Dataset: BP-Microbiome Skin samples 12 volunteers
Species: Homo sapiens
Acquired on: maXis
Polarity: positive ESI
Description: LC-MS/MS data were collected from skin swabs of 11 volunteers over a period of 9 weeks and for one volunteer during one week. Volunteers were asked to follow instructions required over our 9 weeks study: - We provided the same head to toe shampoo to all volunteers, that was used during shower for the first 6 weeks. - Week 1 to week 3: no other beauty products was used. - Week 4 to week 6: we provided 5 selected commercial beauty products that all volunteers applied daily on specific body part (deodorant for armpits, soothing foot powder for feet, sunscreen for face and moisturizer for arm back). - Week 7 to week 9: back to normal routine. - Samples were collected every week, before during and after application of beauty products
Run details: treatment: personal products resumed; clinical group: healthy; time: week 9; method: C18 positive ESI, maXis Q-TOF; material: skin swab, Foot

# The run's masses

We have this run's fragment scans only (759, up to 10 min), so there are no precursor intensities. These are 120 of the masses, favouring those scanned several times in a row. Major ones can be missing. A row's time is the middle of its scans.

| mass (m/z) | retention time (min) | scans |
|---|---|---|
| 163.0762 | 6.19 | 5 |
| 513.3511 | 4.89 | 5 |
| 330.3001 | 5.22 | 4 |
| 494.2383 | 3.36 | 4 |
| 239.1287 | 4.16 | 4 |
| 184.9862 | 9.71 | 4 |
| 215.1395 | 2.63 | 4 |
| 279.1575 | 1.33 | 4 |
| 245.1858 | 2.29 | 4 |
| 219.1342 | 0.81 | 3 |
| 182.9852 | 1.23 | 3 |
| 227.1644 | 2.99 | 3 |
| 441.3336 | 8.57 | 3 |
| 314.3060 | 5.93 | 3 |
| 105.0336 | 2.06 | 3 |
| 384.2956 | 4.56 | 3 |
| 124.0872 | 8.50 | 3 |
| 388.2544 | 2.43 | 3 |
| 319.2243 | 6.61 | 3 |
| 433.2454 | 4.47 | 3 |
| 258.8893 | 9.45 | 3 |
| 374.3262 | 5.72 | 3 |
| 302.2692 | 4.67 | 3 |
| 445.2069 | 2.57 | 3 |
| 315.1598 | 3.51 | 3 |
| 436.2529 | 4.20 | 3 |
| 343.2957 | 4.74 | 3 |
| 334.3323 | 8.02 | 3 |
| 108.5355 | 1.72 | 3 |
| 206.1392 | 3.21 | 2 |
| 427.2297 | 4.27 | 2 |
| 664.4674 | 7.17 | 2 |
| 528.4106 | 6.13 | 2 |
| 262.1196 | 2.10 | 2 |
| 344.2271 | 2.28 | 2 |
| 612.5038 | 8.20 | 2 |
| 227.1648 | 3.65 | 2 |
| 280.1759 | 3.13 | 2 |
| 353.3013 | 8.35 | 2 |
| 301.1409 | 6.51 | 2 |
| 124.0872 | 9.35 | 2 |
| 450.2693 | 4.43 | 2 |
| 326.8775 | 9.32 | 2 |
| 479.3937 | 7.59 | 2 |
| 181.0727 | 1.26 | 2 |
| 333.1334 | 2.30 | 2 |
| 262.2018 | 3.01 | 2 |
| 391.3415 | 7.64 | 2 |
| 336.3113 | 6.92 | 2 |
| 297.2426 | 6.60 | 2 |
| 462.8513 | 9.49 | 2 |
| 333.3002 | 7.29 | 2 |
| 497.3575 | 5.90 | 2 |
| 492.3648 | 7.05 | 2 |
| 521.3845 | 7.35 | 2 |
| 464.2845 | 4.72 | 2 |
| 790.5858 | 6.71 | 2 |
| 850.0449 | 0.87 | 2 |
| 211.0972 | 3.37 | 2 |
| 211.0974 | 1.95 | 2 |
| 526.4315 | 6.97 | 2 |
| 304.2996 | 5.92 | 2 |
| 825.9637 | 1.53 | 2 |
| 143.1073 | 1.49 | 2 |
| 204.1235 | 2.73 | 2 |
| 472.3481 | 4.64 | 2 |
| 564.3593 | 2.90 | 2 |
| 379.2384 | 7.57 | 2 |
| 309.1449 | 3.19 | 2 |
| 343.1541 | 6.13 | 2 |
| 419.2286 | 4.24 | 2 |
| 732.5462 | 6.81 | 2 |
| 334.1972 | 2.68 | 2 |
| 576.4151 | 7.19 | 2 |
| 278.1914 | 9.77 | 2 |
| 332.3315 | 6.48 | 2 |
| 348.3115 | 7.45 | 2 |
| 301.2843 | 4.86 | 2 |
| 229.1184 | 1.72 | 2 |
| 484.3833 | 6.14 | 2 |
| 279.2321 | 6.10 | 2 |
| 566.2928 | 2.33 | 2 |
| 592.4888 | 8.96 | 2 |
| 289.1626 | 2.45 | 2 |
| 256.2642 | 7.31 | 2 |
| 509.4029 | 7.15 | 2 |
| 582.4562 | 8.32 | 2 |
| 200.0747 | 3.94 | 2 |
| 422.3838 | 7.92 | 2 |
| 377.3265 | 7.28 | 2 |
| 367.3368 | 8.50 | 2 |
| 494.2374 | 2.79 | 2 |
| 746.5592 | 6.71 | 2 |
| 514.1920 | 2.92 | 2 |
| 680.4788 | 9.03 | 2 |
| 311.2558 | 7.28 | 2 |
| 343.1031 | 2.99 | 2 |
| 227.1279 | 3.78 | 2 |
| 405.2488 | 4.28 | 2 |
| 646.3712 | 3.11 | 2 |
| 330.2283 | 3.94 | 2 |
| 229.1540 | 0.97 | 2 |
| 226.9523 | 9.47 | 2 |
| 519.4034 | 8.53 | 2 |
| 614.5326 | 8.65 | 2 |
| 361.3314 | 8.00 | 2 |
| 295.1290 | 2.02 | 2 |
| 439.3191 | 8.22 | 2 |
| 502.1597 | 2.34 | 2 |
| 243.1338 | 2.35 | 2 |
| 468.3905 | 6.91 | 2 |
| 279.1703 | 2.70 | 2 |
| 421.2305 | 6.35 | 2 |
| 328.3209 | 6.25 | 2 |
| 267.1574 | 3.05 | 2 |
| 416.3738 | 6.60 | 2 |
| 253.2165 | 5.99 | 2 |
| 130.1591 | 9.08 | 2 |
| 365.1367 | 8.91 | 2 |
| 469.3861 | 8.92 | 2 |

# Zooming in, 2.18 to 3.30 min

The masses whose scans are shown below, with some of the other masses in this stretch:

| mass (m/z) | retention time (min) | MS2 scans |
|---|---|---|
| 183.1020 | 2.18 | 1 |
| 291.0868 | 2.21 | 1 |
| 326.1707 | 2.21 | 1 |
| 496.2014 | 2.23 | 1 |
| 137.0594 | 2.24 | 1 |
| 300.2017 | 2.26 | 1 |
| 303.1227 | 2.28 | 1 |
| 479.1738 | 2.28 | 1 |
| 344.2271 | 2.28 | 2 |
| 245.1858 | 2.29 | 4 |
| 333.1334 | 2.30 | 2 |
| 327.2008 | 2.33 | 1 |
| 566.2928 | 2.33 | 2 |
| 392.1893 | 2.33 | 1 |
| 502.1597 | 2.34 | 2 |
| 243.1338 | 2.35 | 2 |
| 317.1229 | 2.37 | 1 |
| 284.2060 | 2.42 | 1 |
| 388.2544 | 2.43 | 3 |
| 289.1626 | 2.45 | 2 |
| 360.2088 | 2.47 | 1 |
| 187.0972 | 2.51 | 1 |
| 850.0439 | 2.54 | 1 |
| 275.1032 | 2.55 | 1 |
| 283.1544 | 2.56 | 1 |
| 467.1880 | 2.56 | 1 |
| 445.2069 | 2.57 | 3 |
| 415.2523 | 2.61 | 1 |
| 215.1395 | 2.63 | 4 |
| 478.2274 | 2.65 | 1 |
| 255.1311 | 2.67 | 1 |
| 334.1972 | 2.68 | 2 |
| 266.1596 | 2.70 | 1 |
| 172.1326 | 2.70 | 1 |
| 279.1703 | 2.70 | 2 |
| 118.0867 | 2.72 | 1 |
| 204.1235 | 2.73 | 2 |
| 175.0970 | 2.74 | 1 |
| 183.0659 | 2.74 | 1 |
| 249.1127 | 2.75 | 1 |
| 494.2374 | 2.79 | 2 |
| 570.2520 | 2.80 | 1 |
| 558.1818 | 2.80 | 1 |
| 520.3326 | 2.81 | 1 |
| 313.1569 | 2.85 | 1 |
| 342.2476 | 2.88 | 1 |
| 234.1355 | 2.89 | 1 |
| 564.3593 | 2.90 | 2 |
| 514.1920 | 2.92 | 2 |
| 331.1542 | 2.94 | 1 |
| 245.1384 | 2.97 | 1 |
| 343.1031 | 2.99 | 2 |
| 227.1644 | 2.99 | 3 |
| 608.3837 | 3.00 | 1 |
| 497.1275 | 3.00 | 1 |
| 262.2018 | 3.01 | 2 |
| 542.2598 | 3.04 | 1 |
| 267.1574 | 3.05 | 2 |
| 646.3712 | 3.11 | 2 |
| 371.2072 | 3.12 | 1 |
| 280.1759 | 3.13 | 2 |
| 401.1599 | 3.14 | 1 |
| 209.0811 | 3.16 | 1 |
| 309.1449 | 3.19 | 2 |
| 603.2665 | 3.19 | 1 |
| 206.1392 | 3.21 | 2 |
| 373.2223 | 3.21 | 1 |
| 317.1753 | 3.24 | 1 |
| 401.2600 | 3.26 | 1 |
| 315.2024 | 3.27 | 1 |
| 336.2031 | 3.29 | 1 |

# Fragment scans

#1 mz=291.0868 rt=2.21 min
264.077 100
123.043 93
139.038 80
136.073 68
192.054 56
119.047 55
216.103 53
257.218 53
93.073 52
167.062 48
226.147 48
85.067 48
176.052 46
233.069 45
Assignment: Mass differences fit HCN to 264.077.

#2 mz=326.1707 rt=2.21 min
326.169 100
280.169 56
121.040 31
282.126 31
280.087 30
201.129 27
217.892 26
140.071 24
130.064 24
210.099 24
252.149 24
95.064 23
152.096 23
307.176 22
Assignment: Ion formula probably C15H24N3O5+. A better scan would help confirm this.

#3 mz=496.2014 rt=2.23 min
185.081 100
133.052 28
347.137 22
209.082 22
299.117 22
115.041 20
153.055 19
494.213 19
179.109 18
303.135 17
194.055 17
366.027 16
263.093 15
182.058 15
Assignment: Ion formula probably C20H34NO13+. Estimated probability 0.81.
Fragment ions: 153.055: C8H9O3+; 185.081: C9H13O4+; 263.093: C14H15O5+

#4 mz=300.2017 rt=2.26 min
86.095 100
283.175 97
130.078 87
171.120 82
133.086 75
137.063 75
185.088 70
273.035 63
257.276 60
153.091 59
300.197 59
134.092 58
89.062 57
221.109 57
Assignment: Composition C12H30NO7+; not identified further. A better scan would help confirm this. Much of the strong signal is not assigned to this ion.

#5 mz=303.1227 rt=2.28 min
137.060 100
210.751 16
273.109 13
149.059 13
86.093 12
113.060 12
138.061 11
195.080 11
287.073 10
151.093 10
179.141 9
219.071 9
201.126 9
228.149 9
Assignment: Ion formula probably C17H19O5+. Estimated probability 0.81.
Fragment ions: 113.060: C6H9O2+ loss of C11H10O3; 137.060: C8H9O2+ loss of C9H10O3; 149.059: C9H9O2+ loss of C8H10O3; 195.080: C14H11O+ loss of C3H8O4; 201.126: C14H17O+ loss of C3H2O4

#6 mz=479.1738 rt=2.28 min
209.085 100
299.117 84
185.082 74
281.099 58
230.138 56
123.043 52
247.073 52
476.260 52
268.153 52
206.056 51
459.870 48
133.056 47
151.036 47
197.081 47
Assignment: Ion formula probably C20H31O13+. A better scan would help confirm this. Much of the strong signal is not assigned to this ion.

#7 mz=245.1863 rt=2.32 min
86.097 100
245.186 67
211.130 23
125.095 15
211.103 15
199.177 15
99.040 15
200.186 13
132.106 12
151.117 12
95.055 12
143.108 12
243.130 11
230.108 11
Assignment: C12H25N2O3+; most likely C12H24N2O3 as [M+H]+. No structure assigned.

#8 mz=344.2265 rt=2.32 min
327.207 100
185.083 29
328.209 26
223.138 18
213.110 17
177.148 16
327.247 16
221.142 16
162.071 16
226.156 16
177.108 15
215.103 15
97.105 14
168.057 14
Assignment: Ion formula probably C14H34NO8+. A better scan would help confirm this. Much of the strong signal is not assigned to this ion.

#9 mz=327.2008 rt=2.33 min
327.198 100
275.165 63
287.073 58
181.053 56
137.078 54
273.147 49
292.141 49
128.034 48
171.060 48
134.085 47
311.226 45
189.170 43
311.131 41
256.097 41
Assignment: Ion formula probably C14H31O8+. A better scan would help confirm this. Much of the strong signal is not assigned to this ion.

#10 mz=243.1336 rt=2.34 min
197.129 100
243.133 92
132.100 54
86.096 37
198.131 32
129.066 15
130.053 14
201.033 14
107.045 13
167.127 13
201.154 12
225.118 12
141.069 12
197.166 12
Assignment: C11H19N2O4+; most likely C11H18N2O4 as [M+H]+. No structure assigned. Estimated probability 0.81. Class: Carboxylic acids and derivatives.
Fragment ions: 86.096: C5H12N+ loss of C6H7NO4; 107.045: C2H7N2O3+ loss of C9H12O; 129.066: C5H9N2O2+ loss of C6H10O2; 132.100: C6H14NO2+ loss of C5H5NO2; 197.129: C10H17N2O2+ loss of CH2O2; 243.133: C11H19N2O4+ precursor
Candidates for C11H18N2O4 [M+H]+, with the chance of each: 38% Pyroglutamylleucine, CC(C)CC(NC(=O)C1CCC(=O)N1)C(=O)O; 14% PyroglutamylIsoleucine, CCC(C)C(NC(=O)C1CCC(=O)N1)C(=O)O; 4% 2-[(5-oxopyrrolidine-2-carbonyl)amino]hexanoic acid, CCCCC(NC(=O)C1CCC(=O)N1)C(=O)O; 44% none of these

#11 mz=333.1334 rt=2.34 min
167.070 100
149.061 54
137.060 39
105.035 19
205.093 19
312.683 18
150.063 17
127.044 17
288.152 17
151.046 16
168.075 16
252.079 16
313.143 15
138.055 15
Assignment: The ion at 167.070 would be the monomer if this is a proton-bound dimer. Tentative formulas, best first: C10H27N2O6P2+ 0.08.

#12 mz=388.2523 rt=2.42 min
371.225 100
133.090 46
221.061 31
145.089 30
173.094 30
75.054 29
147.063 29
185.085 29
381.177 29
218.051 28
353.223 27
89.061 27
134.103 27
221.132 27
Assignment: Ion formula probably C16H38NO9+. A better scan would help confirm this. Much of the strong signal is not assigned to this ion.

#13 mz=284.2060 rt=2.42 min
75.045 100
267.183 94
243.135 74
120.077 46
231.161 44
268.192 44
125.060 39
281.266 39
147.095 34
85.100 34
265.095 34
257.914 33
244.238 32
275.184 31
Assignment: Fragments with one fitting formula: 75.045 C3H7O2+.

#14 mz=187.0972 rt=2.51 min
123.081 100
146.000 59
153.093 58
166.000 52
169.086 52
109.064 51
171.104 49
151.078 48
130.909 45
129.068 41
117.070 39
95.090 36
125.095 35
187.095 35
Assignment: Composition C9H15O4+; not identified further. A better scan would help confirm this. Much of the strong signal is not assigned to this ion.

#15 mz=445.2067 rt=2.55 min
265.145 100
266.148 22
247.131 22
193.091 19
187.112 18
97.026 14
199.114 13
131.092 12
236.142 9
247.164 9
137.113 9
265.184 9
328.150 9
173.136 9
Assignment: C21H33O10+; most likely C21H32O10 as [M+H]+. No structure assigned. Estimated probability 0.79.
Fragment ions: 187.112: C13H15O+; 247.131: C15H19O3+ loss of C6H14O7; 265.145: C15H21O4+ loss of C6H12O6
Candidates for C21H32O10 [M+H]+, with the chance of each: 43% dihydrophaseic acid 4-O-glucoside, CC(C=CC1(O)C2(C)COC1(C)CC(OC1OC(CO)C(O)C(O)C1O)C2)=CC(=O)O; 57% none of these

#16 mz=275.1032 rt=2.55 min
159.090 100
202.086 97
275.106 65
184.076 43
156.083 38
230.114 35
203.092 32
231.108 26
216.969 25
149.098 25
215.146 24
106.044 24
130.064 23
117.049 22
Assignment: Tentative formulas, best first: C14H15N2O4+ 0.70. Top candidate: [M+H]+ of C14H14N2O4. If C14H15N2O4+: assigned product ions: 202.086 C12H12NO2+, 184.076 C12H10NO+, 130.064 C9H8N+.

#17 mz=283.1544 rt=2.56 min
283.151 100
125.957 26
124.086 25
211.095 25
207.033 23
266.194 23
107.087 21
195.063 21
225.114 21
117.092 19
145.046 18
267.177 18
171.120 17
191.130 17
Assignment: Ion formula probably C15H23O5+. This ion alone may not settle the call.

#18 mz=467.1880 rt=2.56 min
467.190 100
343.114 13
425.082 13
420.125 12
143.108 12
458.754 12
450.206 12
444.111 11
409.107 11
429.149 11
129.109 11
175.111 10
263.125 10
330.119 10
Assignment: Appears at about the same time as scan 15, and together they fit one molecule, C21H32O10, as [M+H]+ there and [M+Na]+ here. So this ion is probably C21H32NaO10+.

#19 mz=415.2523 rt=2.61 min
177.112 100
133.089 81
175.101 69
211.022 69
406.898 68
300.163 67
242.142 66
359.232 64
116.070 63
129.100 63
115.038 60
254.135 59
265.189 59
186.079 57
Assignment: Ion formula probably C18H39O10+. A better scan would help confirm this. Much of the strong signal is not assigned to this ion.

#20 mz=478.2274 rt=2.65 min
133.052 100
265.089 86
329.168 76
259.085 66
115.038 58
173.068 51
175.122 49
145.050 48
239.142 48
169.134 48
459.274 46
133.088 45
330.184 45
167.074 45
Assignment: Composition C21H36NO11+; not identified further. A better scan would help confirm this. Estimated probability 0.93.
Fragment ions: 115.038: C5H7O3+; 145.050: C6H9O4+; 239.142: C17H19O+

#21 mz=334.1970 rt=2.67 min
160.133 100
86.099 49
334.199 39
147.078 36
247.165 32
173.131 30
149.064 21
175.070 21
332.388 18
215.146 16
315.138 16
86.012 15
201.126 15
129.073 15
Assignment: Composition C14H28N3O6+; not identified further. A better scan would help confirm this.

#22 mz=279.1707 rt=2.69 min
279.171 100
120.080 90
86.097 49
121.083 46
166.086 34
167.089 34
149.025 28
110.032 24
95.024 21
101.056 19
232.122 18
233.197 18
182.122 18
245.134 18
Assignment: Ion formula probably C15H23N2O3+.

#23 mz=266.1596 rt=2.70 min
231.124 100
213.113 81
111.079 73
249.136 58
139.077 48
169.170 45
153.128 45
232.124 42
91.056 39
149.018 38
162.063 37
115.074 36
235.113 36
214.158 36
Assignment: Ion formula probably C11H24NO6+. A better scan would help confirm this.

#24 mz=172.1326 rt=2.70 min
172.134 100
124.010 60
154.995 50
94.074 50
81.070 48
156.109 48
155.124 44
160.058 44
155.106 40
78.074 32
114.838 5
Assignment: Composition C9H18NO2+; not identified further. A better scan would help confirm this. Much of the strong signal is not assigned to this ion.

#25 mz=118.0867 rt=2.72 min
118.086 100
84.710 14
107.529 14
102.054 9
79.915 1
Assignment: Composition C5H12NO2+; not identified further. A better scan would help confirm this.

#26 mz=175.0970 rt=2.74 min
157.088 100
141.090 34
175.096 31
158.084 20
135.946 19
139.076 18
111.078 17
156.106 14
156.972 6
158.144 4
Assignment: Composition C8H15O4+; not identified further. A better scan would help confirm this.

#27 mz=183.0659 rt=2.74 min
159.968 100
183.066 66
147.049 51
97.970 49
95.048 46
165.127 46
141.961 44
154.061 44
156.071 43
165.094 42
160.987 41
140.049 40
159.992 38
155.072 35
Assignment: C9H11O4+; most likely C9H10O4 as [M+H]+. No structure assigned. Much of the strong signal is not assigned to this ion.

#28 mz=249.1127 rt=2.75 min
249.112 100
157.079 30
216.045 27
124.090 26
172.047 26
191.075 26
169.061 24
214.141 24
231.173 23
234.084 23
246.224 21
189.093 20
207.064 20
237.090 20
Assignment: Ion formula probably C14H17O4+. Much of the strong signal is not assigned to this ion.

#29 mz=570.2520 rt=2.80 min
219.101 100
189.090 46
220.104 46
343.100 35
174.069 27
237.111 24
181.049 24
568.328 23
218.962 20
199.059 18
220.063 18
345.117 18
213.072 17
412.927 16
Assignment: C27H40NO12+; most likely C27H36O12 as [M+NH4]+. No structure assigned. A better scan would help confirm this. Estimated probability 0.88.
Fragment ions: 181.049: C9H9O4+; 189.090: C12H13O2+; 199.059: C9H11O5+; 219.101: C13H15O3+; 237.111: C13H17O4+; 343.100: C15H19O9+; 345.117: C15H21O9+
Candidates for C27H36O12 [M+NH4]+, with the chance of each: 16% 5'-Methoxyisolariciresinol 3alpha-O-beta-glucopyranoside, COc1cc2c(cc1O)C(c1cc(OC)c(O)c(OC)c1)C(COC1OC(CO)C(O)C(O)C1O)C(CO)C2; 16% COc1cc2c(cc1O)C(c1cc(OC)c(O)c(OC)c1)C(CO)C(COC1OC(CO)C(O)C(O)C1O)C2; 3% COc1cc2c(cc1OC1OC(CO)C(O)C(O)C1O)C(c1cc(OC)c(O)c(OC)c1)C(CO)C(CO)C2; 65% none of these

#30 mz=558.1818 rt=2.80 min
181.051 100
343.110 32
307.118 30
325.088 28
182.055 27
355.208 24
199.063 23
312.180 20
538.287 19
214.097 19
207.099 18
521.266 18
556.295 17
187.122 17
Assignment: Ion formula probably C24H32NO14+. A better scan would help confirm this. Estimated probability 0.76.
Fragment ions: 307.118: C16H19O6+; 312.180: C16H26NO5+; 325.088: C15H17O8+

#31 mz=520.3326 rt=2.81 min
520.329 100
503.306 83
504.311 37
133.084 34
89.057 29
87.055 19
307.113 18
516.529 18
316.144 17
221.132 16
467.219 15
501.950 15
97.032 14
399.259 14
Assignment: Composition C22H50NO12+; not identified further. A better scan would help confirm this.

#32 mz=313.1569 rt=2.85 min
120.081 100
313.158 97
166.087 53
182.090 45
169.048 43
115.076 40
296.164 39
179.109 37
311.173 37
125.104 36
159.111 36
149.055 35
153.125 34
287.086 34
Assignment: Fragments with one fitting formula: 120.081 C8H10N+, 115.076 C6H11O2+. Possible markers: 120.081 (phenylalanine immonium).

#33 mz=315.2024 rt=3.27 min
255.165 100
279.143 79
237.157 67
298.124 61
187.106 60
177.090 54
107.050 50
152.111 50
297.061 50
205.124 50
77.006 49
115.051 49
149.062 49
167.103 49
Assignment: Mass differences fit C6H6 to 237.157. Fragments with one fitting formula: 107.050 C7H7O+.

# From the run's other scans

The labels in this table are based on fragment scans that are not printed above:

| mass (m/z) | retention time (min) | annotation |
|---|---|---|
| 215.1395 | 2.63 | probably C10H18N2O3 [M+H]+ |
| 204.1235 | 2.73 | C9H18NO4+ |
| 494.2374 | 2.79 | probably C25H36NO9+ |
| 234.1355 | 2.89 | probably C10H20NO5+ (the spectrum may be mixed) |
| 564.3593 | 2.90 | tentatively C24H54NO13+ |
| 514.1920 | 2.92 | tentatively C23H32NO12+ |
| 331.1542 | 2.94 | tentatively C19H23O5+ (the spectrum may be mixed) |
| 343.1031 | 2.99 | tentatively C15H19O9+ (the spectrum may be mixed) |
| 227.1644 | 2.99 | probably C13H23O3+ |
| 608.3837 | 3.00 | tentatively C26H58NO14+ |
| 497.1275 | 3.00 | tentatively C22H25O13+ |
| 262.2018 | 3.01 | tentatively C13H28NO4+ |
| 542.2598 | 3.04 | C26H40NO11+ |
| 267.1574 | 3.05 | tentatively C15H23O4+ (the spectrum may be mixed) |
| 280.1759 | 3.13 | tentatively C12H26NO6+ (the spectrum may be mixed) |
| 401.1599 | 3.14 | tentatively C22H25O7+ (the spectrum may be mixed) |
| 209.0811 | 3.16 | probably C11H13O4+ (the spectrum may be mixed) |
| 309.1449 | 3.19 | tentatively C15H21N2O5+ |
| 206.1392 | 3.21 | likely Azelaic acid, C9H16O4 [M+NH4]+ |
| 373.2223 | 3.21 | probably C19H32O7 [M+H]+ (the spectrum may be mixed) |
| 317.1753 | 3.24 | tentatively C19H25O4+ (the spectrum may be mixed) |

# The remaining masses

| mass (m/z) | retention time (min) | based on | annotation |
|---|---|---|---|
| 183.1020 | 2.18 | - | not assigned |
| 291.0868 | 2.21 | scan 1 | not assigned |
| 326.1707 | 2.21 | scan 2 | tentatively C15H24N3O5+ |
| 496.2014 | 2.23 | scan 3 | tentatively C20H34NO13+ |
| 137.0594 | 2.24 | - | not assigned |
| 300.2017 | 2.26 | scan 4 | probably C12H30NO7+ (the spectrum may be mixed) |
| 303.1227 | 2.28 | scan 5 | tentatively C17H19O5+ |
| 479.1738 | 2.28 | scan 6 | tentatively C20H31O13+ (the spectrum may be mixed) |
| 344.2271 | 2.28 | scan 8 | tentatively C14H34NO8+ (the spectrum may be mixed) |
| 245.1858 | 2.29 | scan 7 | probably C12H24N2O3 [M+H]+ |
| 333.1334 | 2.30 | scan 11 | not assigned |
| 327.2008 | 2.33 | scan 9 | tentatively C14H31O8+ (the spectrum may be mixed) |
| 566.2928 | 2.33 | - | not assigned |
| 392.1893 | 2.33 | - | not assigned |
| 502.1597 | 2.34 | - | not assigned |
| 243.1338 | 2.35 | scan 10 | probably C11H18N2O4 [M+H]+ |
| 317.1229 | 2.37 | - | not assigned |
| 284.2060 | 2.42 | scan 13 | not assigned |
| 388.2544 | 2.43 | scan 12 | tentatively C16H38NO9+ (the spectrum may be mixed) |
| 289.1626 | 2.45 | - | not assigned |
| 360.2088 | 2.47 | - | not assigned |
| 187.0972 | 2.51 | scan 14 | probably C9H15O4+ (the spectrum may be mixed) |
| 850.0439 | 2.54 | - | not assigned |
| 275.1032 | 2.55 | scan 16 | not assigned |
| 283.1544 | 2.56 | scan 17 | tentatively C15H23O5+ |
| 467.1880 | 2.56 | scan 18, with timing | probably [M+Na]+ of the molecule that gives 445.2069 (C21H32O10) |
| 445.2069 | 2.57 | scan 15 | probably C21H32O10 [M+H]+ |
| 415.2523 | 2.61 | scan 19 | tentatively C18H39O10+ (the spectrum may be mixed) |
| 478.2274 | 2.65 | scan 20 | probably C21H36NO11+ |
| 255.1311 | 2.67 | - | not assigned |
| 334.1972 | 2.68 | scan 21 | probably C14H28N3O6+ |
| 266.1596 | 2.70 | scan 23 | tentatively C11H24NO6+ |
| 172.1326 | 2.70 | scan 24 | probably C9H18NO2+ (the spectrum may be mixed) |
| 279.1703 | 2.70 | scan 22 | tentatively C15H23N2O3+ |
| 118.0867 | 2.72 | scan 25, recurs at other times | probably C5H12NO2+ (perhaps background, or a peak's tail) |
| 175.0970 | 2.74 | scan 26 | probably C8H15O4+ |
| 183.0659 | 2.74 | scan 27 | probably C9H10O4 [M+H]+ (the spectrum may be mixed) |
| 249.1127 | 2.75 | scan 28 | tentatively C14H17O4+ (the spectrum may be mixed) |
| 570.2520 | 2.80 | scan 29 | probably C27H36O12 [M+NH4]+ |
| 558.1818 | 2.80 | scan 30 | tentatively C24H32NO14+ |
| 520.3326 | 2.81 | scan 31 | probably C22H50NO12+ |
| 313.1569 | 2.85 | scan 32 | not assigned |
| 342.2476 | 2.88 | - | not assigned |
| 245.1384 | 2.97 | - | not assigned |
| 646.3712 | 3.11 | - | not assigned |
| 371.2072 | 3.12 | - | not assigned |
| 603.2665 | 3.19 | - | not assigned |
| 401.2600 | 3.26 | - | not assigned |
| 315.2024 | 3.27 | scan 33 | not assigned |
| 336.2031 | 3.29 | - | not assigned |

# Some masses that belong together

- At 2.57 min, 2 masses probably come from one molecule, C21H32O10: 445.2069 [M+H]+ and 467.1880 [M+Na]+.